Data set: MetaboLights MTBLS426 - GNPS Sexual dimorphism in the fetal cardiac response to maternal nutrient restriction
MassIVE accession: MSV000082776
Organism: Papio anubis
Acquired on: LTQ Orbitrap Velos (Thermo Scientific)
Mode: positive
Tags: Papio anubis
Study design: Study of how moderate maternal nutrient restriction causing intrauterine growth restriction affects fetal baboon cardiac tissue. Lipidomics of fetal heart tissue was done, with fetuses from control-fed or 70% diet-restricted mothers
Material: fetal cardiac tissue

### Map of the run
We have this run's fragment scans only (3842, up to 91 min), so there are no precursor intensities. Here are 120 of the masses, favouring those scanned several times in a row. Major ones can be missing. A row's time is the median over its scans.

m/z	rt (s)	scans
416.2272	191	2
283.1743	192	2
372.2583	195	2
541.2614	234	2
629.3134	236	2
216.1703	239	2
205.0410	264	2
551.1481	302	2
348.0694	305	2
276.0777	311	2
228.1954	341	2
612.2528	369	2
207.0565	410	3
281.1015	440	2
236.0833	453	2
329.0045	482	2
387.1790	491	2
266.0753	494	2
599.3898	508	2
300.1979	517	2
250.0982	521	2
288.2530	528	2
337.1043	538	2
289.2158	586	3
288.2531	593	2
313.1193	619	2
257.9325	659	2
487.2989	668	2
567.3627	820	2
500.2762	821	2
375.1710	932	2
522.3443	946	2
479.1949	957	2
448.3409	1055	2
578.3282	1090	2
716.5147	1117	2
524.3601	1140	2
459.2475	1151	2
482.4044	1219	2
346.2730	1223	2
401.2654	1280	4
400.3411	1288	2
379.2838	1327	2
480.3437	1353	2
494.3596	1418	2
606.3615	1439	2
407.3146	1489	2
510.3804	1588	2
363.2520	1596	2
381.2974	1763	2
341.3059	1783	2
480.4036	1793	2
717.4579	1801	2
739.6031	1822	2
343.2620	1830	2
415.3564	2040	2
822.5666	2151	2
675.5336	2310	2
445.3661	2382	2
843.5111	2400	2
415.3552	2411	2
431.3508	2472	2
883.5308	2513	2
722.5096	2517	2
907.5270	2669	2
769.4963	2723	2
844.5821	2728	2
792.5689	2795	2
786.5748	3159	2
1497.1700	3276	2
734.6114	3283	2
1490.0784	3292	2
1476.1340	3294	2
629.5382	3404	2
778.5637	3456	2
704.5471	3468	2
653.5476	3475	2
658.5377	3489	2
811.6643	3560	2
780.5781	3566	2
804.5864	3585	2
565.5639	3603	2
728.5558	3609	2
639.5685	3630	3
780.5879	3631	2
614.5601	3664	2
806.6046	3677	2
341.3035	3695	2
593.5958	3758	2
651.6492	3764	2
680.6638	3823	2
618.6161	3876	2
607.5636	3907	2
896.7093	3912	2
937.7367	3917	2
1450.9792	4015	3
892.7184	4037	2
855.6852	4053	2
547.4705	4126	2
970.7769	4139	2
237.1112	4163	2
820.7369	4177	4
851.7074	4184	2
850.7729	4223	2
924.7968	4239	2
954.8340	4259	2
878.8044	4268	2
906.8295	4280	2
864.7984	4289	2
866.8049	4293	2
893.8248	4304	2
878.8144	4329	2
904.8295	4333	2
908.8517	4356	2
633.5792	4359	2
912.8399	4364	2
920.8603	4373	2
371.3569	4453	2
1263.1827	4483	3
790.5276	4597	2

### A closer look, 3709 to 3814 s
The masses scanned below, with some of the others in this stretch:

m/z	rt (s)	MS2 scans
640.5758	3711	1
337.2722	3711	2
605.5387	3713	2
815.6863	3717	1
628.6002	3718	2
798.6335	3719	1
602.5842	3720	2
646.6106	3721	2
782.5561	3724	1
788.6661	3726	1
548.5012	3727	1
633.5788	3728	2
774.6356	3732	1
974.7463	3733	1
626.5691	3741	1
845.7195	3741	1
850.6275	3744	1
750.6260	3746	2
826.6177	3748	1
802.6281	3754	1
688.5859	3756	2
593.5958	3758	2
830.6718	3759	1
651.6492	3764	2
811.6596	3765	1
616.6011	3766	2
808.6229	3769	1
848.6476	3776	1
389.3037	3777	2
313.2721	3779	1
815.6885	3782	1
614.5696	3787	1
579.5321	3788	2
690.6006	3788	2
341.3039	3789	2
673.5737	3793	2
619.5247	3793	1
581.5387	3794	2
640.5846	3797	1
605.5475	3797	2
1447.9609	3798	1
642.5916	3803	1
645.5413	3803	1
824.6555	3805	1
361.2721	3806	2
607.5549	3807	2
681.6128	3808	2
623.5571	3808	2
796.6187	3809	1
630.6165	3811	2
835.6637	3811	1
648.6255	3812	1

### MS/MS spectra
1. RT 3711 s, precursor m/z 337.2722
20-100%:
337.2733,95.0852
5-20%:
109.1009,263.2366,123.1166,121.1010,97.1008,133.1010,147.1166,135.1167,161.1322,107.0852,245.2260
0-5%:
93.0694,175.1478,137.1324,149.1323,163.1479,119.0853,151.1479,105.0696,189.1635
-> Probably MG 18:2, C21H38O4, as [M+H-H2O]+.
Peak assignments: 93.0694: C7H9+ | 95.0852: C7H11+ | 97.1008: C7H13+ | 105.0696: C8H9+ | 107.0852: C8H11+ | 109.1009: C8H13+ | 119.0853: C9H11+ | 121.1010: C9H13+ | 123.1166: C9H15+ | 133.1010: C10H13+ | 135.1167: C10H15+ | 137.1324: C10H17+ | 147.1166: C11H15+ | 149.1323: C11H17+ | 151.1479: C11H19+ | 161.1322: C12H17+ | 163.1479: C12H19+ | 175.1478: C13H19+ | 189.1635: C14H21+ | 245.2260: C18H29+ loss of C3H8O3 | 263.2366: C18H31O+ loss of C3H6O2 | 337.2733: C21H37O3+ (precursor)

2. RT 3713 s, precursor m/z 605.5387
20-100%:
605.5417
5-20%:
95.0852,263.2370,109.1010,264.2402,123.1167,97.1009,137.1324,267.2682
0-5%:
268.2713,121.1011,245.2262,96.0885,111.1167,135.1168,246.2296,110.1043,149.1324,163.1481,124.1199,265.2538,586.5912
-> Small ions: 163.1481 C12H19+, 149.1324 C11H17+, 137.1324 C10H17+, 135.1168 C10H15+, 123.1167 C9H15+, 121.1011 C9H13+, 111.1167 C8H15+, 109.1010 C8H13+, 97.1009 C7H13+, 95.0852 C7H11+. No confident formula. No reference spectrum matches.

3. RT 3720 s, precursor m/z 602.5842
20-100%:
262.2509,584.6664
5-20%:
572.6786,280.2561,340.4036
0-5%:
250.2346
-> Ion formula C40H76NO2+; adduct and structure open. This scan alone may not settle the call. Much of the strong signal is not assigned to this ion.

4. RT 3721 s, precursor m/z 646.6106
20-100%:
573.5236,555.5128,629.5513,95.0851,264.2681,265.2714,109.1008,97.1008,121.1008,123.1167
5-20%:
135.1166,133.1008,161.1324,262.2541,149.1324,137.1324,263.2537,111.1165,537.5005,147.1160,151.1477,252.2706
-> A weak lead: Cer 42:3;O2, C42H79NO3, [M+H]+.
Peak assignments: 95.0851: C7H11+ | 97.1008: C7H13+ | 109.1008: C8H13+ | 111.1165: C8H15+ | 121.1008: C9H13+ | 123.1167: C9H15+ | 133.1008: C10H13+ | 135.1166: C10H15+ | 137.1324: C10H17+ | 147.1160: C11H15+ | 149.1324: C11H17+ | 151.1477: C11H19+ | 161.1324: C12H17+ | 264.2681: C18H34N+ | 573.5236: C38H69O3+ loss of C4H11N

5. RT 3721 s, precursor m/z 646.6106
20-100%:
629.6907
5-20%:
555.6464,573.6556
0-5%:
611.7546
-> Ion formula C42H80NO3+; adduct and structure open. This scan alone may not settle the call. Much of the strong signal is not assigned to this ion.

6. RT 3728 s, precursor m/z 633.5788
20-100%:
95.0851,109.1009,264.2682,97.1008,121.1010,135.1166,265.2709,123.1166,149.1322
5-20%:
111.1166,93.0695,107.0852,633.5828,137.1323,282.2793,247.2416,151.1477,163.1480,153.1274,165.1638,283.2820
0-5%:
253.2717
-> Tentative composition C41H77O4+. This scan alone may not settle the call.
Peak assignments: 93.0695: C7H9+ | 95.0851: C7H11+ | 97.1008: C7H13+ | 107.0852: C8H11+ | 109.1009: C8H13+ | 111.1166: C8H15+ | 121.1010: C9H13+ | 123.1166: C9H15+ | 135.1166: C10H15+ | 137.1323: C10H17+ | 149.1322: C11H17+ | 151.1477: C11H19+ | 153.1274: C10H17O+ | 163.1480: C12H19+ | 165.1638: C12H21+ | 247.2416: C18H31+ | 633.5828: C41H77O4+ (precursor)

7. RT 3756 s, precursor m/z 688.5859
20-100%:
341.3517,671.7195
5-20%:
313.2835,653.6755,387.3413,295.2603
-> Ion formula C43H78NO5+; adduct and structure open. This scan alone may not settle the call. Much of the strong signal is not assigned to this ion.

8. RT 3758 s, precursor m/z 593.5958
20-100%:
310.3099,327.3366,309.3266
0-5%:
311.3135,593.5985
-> Likely CCCCCCCCCCCCCCCCCC(=O)NCCNC(=O)CCCCCCCCCCCCCCCCC or a close isomer (C38H76N2O2, [M+H]+). Class: Fatty Acyls.
Peak assignments: 309.3266: C20H41N2+ | 310.3099: C20H40NO+ | 327.3366: C20H43N2O+ | 593.5985: C38H77N2O2+ (precursor)

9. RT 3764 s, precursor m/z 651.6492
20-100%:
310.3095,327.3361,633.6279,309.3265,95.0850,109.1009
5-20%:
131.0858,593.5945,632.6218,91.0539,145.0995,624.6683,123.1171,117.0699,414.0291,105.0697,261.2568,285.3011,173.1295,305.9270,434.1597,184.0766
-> Small ions: 131.0858 C10H11+, 123.1171 C9H15+, 117.0699 C9H9+, 109.1009 C8H13+, 105.0697 C8H9+, 95.0850 C7H11+, 91.0539 C7H7+. No confident formula. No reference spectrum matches.

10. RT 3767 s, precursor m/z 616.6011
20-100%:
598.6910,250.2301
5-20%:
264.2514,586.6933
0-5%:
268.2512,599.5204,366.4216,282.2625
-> Ion formula C41H78NO2+; adduct and structure open. This scan alone may not settle the call. Much of the strong signal is not assigned to this ion.

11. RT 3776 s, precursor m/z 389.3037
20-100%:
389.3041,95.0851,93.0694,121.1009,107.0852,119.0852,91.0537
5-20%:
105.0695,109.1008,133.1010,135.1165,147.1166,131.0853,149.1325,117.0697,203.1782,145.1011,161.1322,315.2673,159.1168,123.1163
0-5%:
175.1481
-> Ion formula C25H41O3+; adduct and structure open.
Peak assignments: 91.0537: C7H7+ | 93.0694: C7H9+ | 95.0851: C7H11+ | 105.0695: C8H9+ | 107.0852: C8H11+ | 109.1008: C8H13+ | 117.0697: C9H9+ | 119.0852: C9H11+ | 121.1009: C9H13+ | 123.1163: C9H15+ | 131.0853: C10H11+ | 133.1010: C10H13+ | 135.1165: C10H15+ | 145.1011: C11H13+ | 147.1166: C11H15+ | 149.1325: C11H17+ | 159.1168: C12H15+ | 161.1322: C12H17+ | 175.1481: C13H19+ | 203.1782: C15H23+ | 315.2673: C22H35O+ loss of C3H6O2 | 389.3041: C25H41O3+ (precursor)

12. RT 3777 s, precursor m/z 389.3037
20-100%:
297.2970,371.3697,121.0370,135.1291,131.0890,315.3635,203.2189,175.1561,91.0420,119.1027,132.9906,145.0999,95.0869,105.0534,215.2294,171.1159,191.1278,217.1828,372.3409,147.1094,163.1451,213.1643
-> Ion formula C25H41O3+; adduct and structure open. This scan alone may not settle the call. Much of the strong signal is not assigned to this ion.

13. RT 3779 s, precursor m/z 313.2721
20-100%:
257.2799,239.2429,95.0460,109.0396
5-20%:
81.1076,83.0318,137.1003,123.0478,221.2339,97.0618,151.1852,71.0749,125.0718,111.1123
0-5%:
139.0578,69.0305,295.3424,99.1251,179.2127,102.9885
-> Ion formula C19H37O3+; adduct and structure open. This scan alone may not settle the call. Much of the strong signal is not assigned to this ion.

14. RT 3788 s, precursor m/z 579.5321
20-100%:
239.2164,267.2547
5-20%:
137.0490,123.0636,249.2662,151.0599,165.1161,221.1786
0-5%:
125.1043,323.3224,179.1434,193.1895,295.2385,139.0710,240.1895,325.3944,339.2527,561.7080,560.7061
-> Ion formula C37H71O4+; adduct and structure open. This scan alone may not settle the call. Much of the strong signal is not assigned to this ion.

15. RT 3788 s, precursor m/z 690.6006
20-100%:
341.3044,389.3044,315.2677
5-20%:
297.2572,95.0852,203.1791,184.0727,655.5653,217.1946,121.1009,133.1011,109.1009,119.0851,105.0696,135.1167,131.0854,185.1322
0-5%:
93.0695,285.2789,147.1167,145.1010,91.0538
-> Level 3: DG 18:0_22:4 | C43H76O5 | [M+NH4]+.
Peak assignments: 91.0538: C7H7+ | 93.0695: C7H9+ | 95.0852: C7H11+ | 105.0696: C8H9+ | 109.1009: C8H13+ | 119.0851: C9H11+ | 121.1009: C9H13+ | 131.0854: C10H11+ | 133.1011: C10H13+ | 135.1167: C10H15+ | 145.1010: C11H13+ | 147.1167: C11H15+ | 185.1322: C14H17+ | 203.1791: C15H23+ | 217.1946: C16H25+ | 285.2789: C18H37O2+ | 297.2572: C22H33+ | 315.2677: C22H35O+ | 341.3044: C21H41O3+ | 389.3044: C25H41O3+ | 655.5653: C43H75O4+ loss of H2O + NH3

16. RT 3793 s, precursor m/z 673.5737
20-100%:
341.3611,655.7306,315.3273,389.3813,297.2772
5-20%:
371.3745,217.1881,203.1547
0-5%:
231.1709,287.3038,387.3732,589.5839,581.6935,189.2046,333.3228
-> Elutes with scan 15, and the two masses fit one molecule, C43H76O5, as [M+NH4]+ there and [M+H]+ here. So this ion is probably C43H77O5+.

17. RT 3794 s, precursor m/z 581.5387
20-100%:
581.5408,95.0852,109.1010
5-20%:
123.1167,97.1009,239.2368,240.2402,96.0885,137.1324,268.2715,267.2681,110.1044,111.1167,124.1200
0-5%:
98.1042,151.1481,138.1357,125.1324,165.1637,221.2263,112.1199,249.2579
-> Small ions: 165.1637 C12H21+, 151.1481 C11H19+, 137.1324 C10H17+, 125.1324 C9H17+, 123.1167 C9H15+, 111.1167 C8H15+, 109.1010 C8H13+, 97.1009 C7H13+, 95.0852 C7H11+. Formula candidates: C39H69N2O+, score 0.10. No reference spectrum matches.

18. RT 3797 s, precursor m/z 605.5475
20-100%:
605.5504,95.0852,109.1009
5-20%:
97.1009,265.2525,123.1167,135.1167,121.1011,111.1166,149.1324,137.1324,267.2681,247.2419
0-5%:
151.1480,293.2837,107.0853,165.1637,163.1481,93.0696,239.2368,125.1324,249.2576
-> Ion formula C39H73O4+; adduct and structure open.
Peak assignments: 93.0696: C7H9+ | 95.0852: C7H11+ | 97.1009: C7H13+ | 107.0853: C8H11+ | 109.1009: C8H13+ | 111.1166: C8H15+ | 121.1011: C9H13+ | 123.1167: C9H15+ | 125.1324: C9H17+ | 135.1167: C10H15+ | 137.1324: C10H17+ | 149.1324: C11H17+ | 151.1480: C11H19+ | 163.1481: C12H19+ | 165.1637: C12H21+ | 239.2368: C16H31O+ | 247.2419: C18H31+ | 249.2576: C18H33+ | 265.2525: C18H33O+ | 267.2681: C18H35O+ | 293.2837: C20H37O+ | 605.5504: C39H73O4+ (precursor)

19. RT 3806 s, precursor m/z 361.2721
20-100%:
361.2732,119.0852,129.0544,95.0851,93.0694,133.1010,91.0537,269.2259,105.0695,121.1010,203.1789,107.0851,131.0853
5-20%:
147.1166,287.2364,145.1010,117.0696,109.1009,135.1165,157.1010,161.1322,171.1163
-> Ion formula C23H37O3+; adduct and structure open.
Peak assignments: 91.0537: C7H7+ | 93.0694: C7H9+ | 95.0851: C7H11+ | 105.0695: C8H9+ | 107.0851: C8H11+ | 109.1009: C8H13+ | 117.0696: C9H9+ | 119.0852: C9H11+ | 121.1010: C9H13+ | 129.0544: C6H9O3+ | 131.0853: C10H11+ | 133.1010: C10H13+ | 135.1165: C10H15+ | 145.1010: C11H13+ | 147.1166: C11H15+ | 157.1010: C12H13+ | 161.1322: C12H17+ | 171.1163: C13H15+ | 203.1789: C15H23+ | 269.2259: C20H29+ loss of C3H8O3 | 287.2364: C20H31O+ loss of C3H6O2 | 361.2732: C23H37O3+ (precursor)

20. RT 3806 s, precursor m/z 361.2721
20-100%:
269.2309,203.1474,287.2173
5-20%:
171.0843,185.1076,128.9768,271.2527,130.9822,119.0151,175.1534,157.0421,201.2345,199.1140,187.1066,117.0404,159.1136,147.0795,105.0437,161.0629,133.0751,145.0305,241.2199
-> Tentative composition C23H37O3+. Much of the strong signal is not assigned to this ion.

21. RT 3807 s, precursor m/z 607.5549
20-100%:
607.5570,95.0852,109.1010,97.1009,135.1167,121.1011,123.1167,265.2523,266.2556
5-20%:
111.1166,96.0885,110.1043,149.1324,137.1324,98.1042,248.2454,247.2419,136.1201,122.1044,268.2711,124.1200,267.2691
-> Small ions: 149.1324 C11H17+, 137.1324 C10H17+, 135.1167 C10H15+, 123.1167 C9H15+, 121.1011 C9H13+, 111.1166 C8H15+, 109.1010 C8H13+, 97.1009 C7H13+, 95.0852 C7H11+. Formula candidates: C41H71N2O+, score 0.18. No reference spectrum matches.

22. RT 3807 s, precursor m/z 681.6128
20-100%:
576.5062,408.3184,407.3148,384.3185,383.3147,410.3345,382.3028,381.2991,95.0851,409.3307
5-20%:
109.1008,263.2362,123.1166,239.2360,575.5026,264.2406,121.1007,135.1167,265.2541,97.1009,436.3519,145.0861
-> Small ions: 145.0861 C7H13O3+, 135.1167 C10H15+, 123.1166 C9H15+, 121.1007 C9H13+, 109.1008 C8H13+, 97.1009 C7H13+, 95.0851 C7H11+. No confident formula. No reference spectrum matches.

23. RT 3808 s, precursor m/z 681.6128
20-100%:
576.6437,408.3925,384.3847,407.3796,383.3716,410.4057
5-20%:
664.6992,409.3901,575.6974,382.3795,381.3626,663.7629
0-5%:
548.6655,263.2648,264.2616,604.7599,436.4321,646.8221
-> Tentative composition C41H81N2O5+. This ion alone may not settle the call.

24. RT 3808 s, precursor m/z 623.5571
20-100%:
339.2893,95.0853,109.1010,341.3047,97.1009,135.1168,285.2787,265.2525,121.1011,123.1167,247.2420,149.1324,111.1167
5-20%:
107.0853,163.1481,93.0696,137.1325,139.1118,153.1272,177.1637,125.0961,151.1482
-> Tentative composition C39H75O5+.
Peak assignments: 93.0696: C7H9+ | 95.0853: C7H11+ | 97.1009: C7H13+ | 107.0853: C8H11+ | 109.1010: C8H13+ | 111.1167: C8H15+ | 121.1011: C9H13+ | 123.1167: C9H15+ | 125.0961: C8H13O+ | 135.1168: C10H15+ | 137.1325: C10H17+ | 139.1118: C9H15O+ | 149.1324: C11H17+ | 151.1482: C11H19+ | 153.1272: C10H17O+ | 163.1481: C12H19+ | 177.1637: C13H21+ | 247.2420: C18H31+ | 265.2525: C18H33O+ | 285.2787: C18H37O2+ | 339.2893: C21H39O3+ | 341.3047: C21H41O3+

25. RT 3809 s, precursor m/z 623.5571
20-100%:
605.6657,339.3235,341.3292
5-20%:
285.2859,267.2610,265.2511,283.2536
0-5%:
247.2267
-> Ion formula C39H75O5+; adduct and structure open. This scan alone may not settle the call. Much of the strong signal is not assigned to this ion.

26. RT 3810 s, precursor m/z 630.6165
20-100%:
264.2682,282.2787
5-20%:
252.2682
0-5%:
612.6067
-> Ion formula C42H80NO2+; adduct and structure open. Class: Sphingolipids.
Peak assignments: 252.2682: C17H34N+ | 264.2682: C18H34N+ | 282.2787: C18H36NO+

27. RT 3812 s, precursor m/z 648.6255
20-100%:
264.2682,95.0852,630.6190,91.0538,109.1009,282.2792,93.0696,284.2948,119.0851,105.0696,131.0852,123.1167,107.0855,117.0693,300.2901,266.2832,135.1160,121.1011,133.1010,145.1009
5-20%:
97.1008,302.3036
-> Level 3: Cer 18:1;O2/24:1 | C42H81NO3 | [M+H]+.
Peak assignments: 91.0538: C7H7+ | 93.0696: C7H9+ | 95.0852: C7H11+ | 97.1008: C7H13+ | 105.0696: C8H9+ | 107.0855: C8H11+ | 109.1009: C8H13+ | 117.0693: C9H9+ | 119.0851: C9H11+ | 121.1011: C9H13+ | 123.1167: C9H15+ | 131.0852: C10H11+ | 133.1010: C10H13+ | 135.1160: C10H15+ | 145.1009: C11H13+ | 264.2682: C18H34N+ | 266.2832: C18H36N+ | 282.2792: C18H36NO+ | 284.2948: C18H38NO+ | 300.2901: C18H38NO2+ | 302.3036: C18H40NO2+ | 630.6190: C42H80NO2+ loss of H2O

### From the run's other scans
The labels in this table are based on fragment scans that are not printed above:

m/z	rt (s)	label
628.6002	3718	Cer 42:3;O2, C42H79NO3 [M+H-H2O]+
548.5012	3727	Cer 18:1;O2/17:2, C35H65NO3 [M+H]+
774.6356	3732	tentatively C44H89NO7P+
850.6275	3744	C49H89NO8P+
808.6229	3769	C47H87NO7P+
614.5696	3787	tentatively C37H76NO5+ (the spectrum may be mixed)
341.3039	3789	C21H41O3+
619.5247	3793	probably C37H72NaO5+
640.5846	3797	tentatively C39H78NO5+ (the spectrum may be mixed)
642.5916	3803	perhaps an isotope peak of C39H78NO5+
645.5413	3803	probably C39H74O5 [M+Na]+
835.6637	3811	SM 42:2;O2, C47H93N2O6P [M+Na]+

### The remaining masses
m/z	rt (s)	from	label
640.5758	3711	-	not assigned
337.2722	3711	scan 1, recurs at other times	likely MG 18:2, C21H38O4 [M+H-H2O]+ (perhaps background, or a peak's tail)
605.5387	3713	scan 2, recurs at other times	not assigned (perhaps background, or a peak's tail)
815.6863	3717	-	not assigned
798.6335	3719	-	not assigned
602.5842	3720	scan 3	probably C40H76NO2+ (the spectrum may be mixed)
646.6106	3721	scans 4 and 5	tentatively Cer 42:3;O2, C42H79NO3 [M+H]+
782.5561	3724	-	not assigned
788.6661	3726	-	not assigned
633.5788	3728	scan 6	tentatively C41H77O4+
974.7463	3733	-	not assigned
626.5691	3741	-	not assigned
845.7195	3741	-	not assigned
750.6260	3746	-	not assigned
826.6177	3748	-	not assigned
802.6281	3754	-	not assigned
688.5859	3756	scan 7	probably C43H78NO5+ (the spectrum may be mixed)
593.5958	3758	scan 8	likely CCCCCCCCCCCCCCCCCC(=O)NCCNC(=O)CCCCCCCCCCCCCCCCC or an isomer, C38H76N2O2 [M+H]+, usually a lab contaminant
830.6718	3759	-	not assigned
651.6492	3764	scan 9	not assigned
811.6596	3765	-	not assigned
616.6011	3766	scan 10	probably C41H78NO2+ (the spectrum may be mixed)
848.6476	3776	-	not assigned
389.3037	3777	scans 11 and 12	C25H41O3+
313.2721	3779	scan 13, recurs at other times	probably C19H37O3+ (the spectrum may be mixed) (perhaps background, or a peak's tail)
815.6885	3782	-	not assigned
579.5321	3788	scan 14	probably C37H71O4+ (the spectrum may be mixed)
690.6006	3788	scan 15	DG 18:0_22:4, C43H76O5 [M+NH4]+
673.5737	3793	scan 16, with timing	probably [M+H]+ of the molecule that gives 690.6006 (DG 18:0_22:4)
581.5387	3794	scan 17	not assigned
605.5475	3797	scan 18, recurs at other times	C39H73O4+ (perhaps background, or a peak's tail)
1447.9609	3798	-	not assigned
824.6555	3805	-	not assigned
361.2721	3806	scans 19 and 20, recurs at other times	C23H37O3+ (perhaps background, or a peak's tail)
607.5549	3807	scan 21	not assigned
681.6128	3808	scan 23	tentatively C41H81N2O5+
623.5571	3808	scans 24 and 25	tentatively C39H75O5+
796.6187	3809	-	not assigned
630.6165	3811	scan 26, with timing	probably [M+H-H2O]+ of the molecule that gives 648.6255 (Cer 18:1;O2/24:1)
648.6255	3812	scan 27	Cer 18:1;O2/24:1, C42H81NO3 [M+H]+

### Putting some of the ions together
- At 3788 s, 2 masses probably come from one molecule, DG 18:0_22:4 (C43H76O5): 690.6006 [M+NH4]+ and 673.5737 [M+H]+.
- At 3812 s, 2 masses probably come from one molecule, Cer 18:1;O2/24:1 (C42H81NO3): 648.6255 [M+H]+ and 630.6165 [M+H-H2O]+.